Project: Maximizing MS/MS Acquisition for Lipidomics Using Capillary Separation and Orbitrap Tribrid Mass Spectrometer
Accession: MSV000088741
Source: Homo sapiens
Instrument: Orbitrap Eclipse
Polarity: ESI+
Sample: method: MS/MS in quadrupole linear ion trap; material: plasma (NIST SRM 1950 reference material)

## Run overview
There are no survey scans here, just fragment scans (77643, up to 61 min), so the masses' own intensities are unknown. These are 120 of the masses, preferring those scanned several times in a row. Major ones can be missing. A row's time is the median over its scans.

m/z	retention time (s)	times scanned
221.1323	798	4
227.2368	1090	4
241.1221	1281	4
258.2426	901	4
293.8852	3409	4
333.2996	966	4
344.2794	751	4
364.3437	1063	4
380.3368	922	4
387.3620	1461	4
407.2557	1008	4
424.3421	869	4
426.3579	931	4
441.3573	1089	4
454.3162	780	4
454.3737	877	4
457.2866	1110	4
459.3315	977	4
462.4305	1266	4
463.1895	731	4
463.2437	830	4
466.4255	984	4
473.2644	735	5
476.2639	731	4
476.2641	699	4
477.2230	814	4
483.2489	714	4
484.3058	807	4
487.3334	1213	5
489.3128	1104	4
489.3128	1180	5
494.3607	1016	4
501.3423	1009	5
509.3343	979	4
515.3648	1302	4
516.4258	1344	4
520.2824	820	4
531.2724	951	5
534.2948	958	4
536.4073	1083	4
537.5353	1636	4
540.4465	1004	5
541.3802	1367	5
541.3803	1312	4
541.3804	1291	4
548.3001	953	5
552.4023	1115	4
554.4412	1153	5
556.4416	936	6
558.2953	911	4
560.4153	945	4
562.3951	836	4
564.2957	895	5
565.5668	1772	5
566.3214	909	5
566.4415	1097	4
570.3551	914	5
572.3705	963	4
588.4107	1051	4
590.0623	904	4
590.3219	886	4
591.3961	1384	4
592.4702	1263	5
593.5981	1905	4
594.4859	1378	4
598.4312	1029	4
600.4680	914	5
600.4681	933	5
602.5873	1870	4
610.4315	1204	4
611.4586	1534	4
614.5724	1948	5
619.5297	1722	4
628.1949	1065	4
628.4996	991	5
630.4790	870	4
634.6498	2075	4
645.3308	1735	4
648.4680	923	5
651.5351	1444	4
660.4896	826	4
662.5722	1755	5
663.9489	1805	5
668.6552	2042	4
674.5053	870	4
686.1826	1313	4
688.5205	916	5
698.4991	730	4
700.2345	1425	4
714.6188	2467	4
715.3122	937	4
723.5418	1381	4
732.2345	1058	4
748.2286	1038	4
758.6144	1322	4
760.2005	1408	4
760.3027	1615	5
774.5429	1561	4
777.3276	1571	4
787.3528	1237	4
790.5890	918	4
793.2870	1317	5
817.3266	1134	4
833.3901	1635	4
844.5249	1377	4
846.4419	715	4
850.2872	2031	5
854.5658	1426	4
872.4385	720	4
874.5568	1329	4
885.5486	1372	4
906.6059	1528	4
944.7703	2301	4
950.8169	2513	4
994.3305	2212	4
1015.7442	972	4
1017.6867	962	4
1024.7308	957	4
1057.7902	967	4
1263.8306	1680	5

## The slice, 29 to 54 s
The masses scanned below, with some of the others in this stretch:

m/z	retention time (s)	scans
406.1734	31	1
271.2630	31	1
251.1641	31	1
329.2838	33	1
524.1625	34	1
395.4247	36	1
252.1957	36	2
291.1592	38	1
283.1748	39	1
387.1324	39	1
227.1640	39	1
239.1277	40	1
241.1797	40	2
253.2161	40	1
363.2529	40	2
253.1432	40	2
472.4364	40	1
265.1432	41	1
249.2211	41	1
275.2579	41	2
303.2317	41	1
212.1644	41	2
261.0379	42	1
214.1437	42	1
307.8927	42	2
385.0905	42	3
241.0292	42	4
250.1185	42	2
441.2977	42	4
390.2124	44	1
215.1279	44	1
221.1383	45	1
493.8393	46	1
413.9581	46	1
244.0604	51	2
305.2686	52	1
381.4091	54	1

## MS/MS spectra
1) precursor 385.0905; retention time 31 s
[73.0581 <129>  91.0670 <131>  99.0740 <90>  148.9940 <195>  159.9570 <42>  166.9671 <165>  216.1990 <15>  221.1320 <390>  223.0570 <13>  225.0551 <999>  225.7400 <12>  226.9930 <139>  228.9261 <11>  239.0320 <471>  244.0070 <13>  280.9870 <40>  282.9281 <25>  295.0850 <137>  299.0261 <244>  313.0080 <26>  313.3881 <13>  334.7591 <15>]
Reads as siloxane background ion. This scan alone may not settle the call. Confidence 0.93.

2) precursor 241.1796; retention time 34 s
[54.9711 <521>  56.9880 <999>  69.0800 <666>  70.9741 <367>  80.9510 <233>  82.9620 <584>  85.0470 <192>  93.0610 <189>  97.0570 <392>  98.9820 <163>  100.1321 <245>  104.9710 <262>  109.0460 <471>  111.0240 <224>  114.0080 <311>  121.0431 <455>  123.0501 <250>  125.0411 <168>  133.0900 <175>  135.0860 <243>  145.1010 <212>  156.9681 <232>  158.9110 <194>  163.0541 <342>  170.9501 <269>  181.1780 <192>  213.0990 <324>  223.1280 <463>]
No confident match or formula.

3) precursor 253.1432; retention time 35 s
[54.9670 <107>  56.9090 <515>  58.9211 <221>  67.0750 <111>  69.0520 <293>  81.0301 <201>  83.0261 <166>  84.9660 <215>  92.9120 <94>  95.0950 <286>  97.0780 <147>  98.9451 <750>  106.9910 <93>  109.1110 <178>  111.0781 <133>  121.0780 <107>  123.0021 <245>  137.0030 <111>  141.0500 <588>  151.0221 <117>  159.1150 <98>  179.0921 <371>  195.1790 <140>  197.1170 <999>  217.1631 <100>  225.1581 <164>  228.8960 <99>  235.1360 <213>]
Tentative composition C14H21O4+. Some main peaks are unassigned, so the spectrum may be mixed.

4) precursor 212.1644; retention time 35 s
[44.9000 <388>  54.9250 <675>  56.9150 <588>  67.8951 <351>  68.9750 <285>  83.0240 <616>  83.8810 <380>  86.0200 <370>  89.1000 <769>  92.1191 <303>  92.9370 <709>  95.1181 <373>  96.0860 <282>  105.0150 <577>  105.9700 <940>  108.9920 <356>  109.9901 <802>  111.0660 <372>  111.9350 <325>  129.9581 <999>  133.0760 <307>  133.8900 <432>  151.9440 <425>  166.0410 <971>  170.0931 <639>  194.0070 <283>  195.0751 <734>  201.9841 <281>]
Tentative composition C12H22NO2+. Some main peaks are unassigned, so the spectrum may be mixed.

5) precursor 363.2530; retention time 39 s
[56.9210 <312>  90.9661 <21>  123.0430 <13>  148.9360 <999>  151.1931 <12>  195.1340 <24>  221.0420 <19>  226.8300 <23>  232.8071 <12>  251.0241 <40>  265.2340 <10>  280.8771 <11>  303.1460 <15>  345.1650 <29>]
Tentative composition C22H35O4+. Some main peaks are unassigned, so the spectrum may be mixed.

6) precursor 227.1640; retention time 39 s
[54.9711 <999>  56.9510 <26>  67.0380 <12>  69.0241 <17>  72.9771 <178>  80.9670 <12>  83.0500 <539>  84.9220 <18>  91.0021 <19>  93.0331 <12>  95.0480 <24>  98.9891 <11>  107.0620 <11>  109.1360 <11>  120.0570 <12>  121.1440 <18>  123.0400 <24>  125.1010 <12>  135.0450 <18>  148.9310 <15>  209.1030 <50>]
Composition C13H23O3+; not identified further. This scan alone may not settle the call. Some main peaks are unassigned, so the spectrum may be mixed.

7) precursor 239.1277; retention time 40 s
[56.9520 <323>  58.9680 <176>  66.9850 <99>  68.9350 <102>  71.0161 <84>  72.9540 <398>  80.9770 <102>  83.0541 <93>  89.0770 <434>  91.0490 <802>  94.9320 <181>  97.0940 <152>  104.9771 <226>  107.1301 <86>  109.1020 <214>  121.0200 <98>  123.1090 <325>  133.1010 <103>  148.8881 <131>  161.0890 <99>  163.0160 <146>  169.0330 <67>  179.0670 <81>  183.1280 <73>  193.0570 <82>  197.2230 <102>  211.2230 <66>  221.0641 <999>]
Unknown.

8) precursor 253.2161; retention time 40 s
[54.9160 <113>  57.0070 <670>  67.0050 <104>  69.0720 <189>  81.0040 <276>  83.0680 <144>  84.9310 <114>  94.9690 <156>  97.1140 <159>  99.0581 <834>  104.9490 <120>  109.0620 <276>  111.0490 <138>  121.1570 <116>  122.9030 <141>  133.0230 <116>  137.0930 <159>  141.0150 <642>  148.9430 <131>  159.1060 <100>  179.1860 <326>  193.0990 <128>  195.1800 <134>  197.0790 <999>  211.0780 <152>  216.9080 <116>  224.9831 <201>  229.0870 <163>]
Tentative composition C16H29O2+. Some main peaks are unassigned, so the spectrum may be mixed.

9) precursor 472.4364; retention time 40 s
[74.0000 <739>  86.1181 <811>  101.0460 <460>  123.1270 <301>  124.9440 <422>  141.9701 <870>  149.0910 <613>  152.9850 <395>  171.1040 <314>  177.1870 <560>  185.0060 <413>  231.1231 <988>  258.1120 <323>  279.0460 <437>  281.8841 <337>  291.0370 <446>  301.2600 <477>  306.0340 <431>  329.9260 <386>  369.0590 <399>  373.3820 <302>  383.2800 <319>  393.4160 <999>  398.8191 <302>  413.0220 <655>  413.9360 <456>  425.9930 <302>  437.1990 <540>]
Tentative composition C28H58NO4+. Some main peaks are unassigned, so the spectrum may be mixed.

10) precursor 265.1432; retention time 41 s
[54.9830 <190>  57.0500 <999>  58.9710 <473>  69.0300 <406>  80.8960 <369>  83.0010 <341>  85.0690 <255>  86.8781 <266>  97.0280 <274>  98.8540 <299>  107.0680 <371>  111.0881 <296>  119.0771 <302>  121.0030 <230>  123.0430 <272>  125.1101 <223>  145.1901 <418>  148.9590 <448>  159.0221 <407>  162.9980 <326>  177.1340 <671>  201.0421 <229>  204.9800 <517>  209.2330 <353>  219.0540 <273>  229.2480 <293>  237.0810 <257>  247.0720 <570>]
Tentative composition C15H21O4+. Some main peaks are unassigned, so the spectrum may be mixed.

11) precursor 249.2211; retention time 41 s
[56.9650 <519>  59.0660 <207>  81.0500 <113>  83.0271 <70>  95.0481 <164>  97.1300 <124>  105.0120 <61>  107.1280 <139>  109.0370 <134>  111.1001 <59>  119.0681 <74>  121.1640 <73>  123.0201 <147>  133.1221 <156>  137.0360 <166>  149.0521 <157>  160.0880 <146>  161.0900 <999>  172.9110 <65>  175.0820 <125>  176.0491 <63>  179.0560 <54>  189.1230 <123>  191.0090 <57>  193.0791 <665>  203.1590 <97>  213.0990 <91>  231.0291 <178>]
Unknown.

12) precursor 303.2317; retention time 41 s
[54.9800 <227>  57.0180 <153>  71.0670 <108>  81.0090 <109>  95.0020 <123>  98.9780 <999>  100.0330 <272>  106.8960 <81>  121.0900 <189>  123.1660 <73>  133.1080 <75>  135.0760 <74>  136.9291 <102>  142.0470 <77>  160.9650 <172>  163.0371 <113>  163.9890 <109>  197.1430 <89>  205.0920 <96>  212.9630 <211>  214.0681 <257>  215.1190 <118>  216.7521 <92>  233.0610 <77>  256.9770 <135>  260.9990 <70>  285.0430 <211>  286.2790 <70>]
Tentative composition C20H31O2+. Some main peaks are unassigned, so the spectrum may be mixed.

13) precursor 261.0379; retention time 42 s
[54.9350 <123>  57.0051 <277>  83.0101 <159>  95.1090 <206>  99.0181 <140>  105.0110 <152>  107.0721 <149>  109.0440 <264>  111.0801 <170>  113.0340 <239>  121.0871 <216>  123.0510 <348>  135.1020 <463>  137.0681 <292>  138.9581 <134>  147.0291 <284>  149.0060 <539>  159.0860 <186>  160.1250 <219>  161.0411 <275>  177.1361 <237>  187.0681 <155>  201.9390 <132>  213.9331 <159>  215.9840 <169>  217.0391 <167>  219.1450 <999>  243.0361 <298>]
Unassigned.

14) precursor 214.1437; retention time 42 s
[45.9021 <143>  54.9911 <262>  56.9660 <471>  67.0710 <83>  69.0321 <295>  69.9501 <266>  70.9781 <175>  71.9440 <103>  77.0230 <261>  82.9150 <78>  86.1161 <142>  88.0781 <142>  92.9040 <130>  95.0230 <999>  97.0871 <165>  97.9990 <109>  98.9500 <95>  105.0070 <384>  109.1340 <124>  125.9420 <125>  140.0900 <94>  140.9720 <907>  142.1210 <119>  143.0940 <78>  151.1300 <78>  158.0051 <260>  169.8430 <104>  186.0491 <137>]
Tentative composition C11H20NO3+. Some main peaks are unassigned, so the spectrum may be mixed.

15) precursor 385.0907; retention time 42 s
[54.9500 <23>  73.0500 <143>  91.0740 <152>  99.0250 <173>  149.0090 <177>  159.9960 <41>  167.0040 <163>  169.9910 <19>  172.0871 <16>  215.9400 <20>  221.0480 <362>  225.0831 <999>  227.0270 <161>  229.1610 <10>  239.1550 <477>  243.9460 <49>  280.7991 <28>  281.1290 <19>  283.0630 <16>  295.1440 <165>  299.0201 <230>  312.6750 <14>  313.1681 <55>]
Reads as siloxane background ion. This scan alone may not settle the call. Confidence 0.93.

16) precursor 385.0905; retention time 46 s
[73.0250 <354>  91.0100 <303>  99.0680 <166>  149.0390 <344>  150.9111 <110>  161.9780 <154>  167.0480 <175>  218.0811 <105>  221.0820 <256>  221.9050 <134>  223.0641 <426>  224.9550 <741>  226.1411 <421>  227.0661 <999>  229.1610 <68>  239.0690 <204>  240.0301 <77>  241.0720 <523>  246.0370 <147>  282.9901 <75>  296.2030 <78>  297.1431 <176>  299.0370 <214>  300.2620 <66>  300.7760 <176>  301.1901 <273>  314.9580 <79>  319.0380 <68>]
Reads as siloxane background ion. This scan alone may not settle the call. Confidence 0.93.

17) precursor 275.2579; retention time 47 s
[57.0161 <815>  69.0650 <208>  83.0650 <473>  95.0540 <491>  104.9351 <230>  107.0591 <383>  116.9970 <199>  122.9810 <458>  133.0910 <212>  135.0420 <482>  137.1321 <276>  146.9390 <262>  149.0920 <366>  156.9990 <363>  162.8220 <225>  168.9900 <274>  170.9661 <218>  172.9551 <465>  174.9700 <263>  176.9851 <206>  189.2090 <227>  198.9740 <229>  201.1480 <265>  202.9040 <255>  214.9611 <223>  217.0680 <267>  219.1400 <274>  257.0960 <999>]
Not annotated.

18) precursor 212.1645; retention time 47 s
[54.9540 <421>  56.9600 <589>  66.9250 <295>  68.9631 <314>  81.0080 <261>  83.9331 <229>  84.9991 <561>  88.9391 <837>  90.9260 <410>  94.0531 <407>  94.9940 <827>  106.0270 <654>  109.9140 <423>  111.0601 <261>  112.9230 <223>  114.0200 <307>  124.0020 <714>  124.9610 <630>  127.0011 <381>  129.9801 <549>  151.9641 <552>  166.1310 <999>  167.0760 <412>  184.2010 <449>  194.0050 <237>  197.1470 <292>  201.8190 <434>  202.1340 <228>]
Tentative composition C12H22NO2+.

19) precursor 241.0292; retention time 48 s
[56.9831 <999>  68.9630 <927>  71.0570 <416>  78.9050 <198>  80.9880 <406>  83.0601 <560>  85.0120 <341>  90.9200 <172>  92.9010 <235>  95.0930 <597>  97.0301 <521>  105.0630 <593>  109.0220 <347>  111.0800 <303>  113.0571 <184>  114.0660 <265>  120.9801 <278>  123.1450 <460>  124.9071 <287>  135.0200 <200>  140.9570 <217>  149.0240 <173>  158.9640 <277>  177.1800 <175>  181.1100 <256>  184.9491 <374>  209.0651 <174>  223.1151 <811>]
Unassigned.

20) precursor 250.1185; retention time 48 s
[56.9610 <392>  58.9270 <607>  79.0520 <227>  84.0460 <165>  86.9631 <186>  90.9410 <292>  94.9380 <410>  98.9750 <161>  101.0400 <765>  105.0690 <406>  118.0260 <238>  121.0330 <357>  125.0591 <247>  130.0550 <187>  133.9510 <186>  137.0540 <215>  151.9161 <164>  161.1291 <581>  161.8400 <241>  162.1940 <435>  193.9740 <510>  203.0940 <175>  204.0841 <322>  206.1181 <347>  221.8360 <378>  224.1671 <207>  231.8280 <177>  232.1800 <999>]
Unknown.

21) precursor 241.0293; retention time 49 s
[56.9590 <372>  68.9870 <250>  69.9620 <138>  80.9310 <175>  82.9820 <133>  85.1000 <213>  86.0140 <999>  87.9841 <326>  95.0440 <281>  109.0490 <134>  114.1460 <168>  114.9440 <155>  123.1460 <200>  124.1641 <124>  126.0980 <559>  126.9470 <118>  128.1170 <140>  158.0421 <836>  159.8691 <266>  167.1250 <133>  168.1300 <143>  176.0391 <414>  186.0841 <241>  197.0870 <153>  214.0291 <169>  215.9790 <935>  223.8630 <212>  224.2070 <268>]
No annotation.

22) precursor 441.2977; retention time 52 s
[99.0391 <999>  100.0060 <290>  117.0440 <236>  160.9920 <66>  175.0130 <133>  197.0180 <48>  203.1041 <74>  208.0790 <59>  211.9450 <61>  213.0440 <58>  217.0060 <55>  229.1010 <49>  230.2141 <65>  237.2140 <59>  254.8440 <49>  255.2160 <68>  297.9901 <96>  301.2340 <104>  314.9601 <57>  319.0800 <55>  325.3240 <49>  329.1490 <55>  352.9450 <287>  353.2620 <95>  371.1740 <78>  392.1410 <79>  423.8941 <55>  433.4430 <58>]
Tentative composition C26H42NaO4+. This scan alone may not settle the call. Some main peaks are unassigned, so the spectrum may be mixed.

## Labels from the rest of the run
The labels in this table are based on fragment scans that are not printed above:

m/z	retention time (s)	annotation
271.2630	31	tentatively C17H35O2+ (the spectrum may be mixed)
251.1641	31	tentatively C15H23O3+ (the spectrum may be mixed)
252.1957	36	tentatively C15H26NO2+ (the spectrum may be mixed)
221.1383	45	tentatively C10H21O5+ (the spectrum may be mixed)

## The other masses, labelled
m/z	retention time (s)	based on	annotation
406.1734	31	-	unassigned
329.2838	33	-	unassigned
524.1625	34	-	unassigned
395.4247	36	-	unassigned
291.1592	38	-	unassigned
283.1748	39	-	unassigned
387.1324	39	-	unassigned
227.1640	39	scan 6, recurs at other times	probably C13H23O3+ (the spectrum may be mixed) (perhaps background, or a peak's tail)
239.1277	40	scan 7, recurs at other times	unassigned (perhaps background, or a peak's tail)
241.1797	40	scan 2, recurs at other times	unassigned (perhaps background, or a peak's tail)
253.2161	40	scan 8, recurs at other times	tentatively C16H29O2+ (the spectrum may be mixed) (perhaps background, or a peak's tail)
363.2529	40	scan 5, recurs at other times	tentatively C22H35O4+ (the spectrum may be mixed) (perhaps background, or a peak's tail)
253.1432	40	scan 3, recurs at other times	tentatively C14H21O4+ (the spectrum may be mixed) (perhaps background, or a peak's tail)
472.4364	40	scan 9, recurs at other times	tentatively C28H58NO4+ (the spectrum may be mixed) (perhaps background, or a peak's tail)
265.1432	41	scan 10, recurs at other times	tentatively C15H21O4+ (the spectrum may be mixed) (perhaps background, or a peak's tail)
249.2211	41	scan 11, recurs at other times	unassigned (perhaps background, or a peak's tail)
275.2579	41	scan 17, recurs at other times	unassigned (perhaps background, or a peak's tail)
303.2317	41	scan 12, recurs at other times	tentatively C20H31O2+ (the spectrum may be mixed) (perhaps background, or a peak's tail)
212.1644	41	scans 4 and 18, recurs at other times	tentatively C12H22NO2+ (the spectrum may be mixed) (perhaps background, or a peak's tail)
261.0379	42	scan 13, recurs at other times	unassigned (perhaps background, or a peak's tail)
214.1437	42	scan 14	tentatively C11H20NO3+ (the spectrum may be mixed)
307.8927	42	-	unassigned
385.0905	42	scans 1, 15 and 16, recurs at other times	probably a siloxane background ion (perhaps background, or a peak's tail)
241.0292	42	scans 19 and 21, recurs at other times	unassigned (perhaps background, or a peak's tail)
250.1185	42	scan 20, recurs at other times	unassigned (perhaps background, or a peak's tail)
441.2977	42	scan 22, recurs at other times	tentatively C26H42NaO4+ (the spectrum may be mixed) (perhaps background, or a peak's tail)
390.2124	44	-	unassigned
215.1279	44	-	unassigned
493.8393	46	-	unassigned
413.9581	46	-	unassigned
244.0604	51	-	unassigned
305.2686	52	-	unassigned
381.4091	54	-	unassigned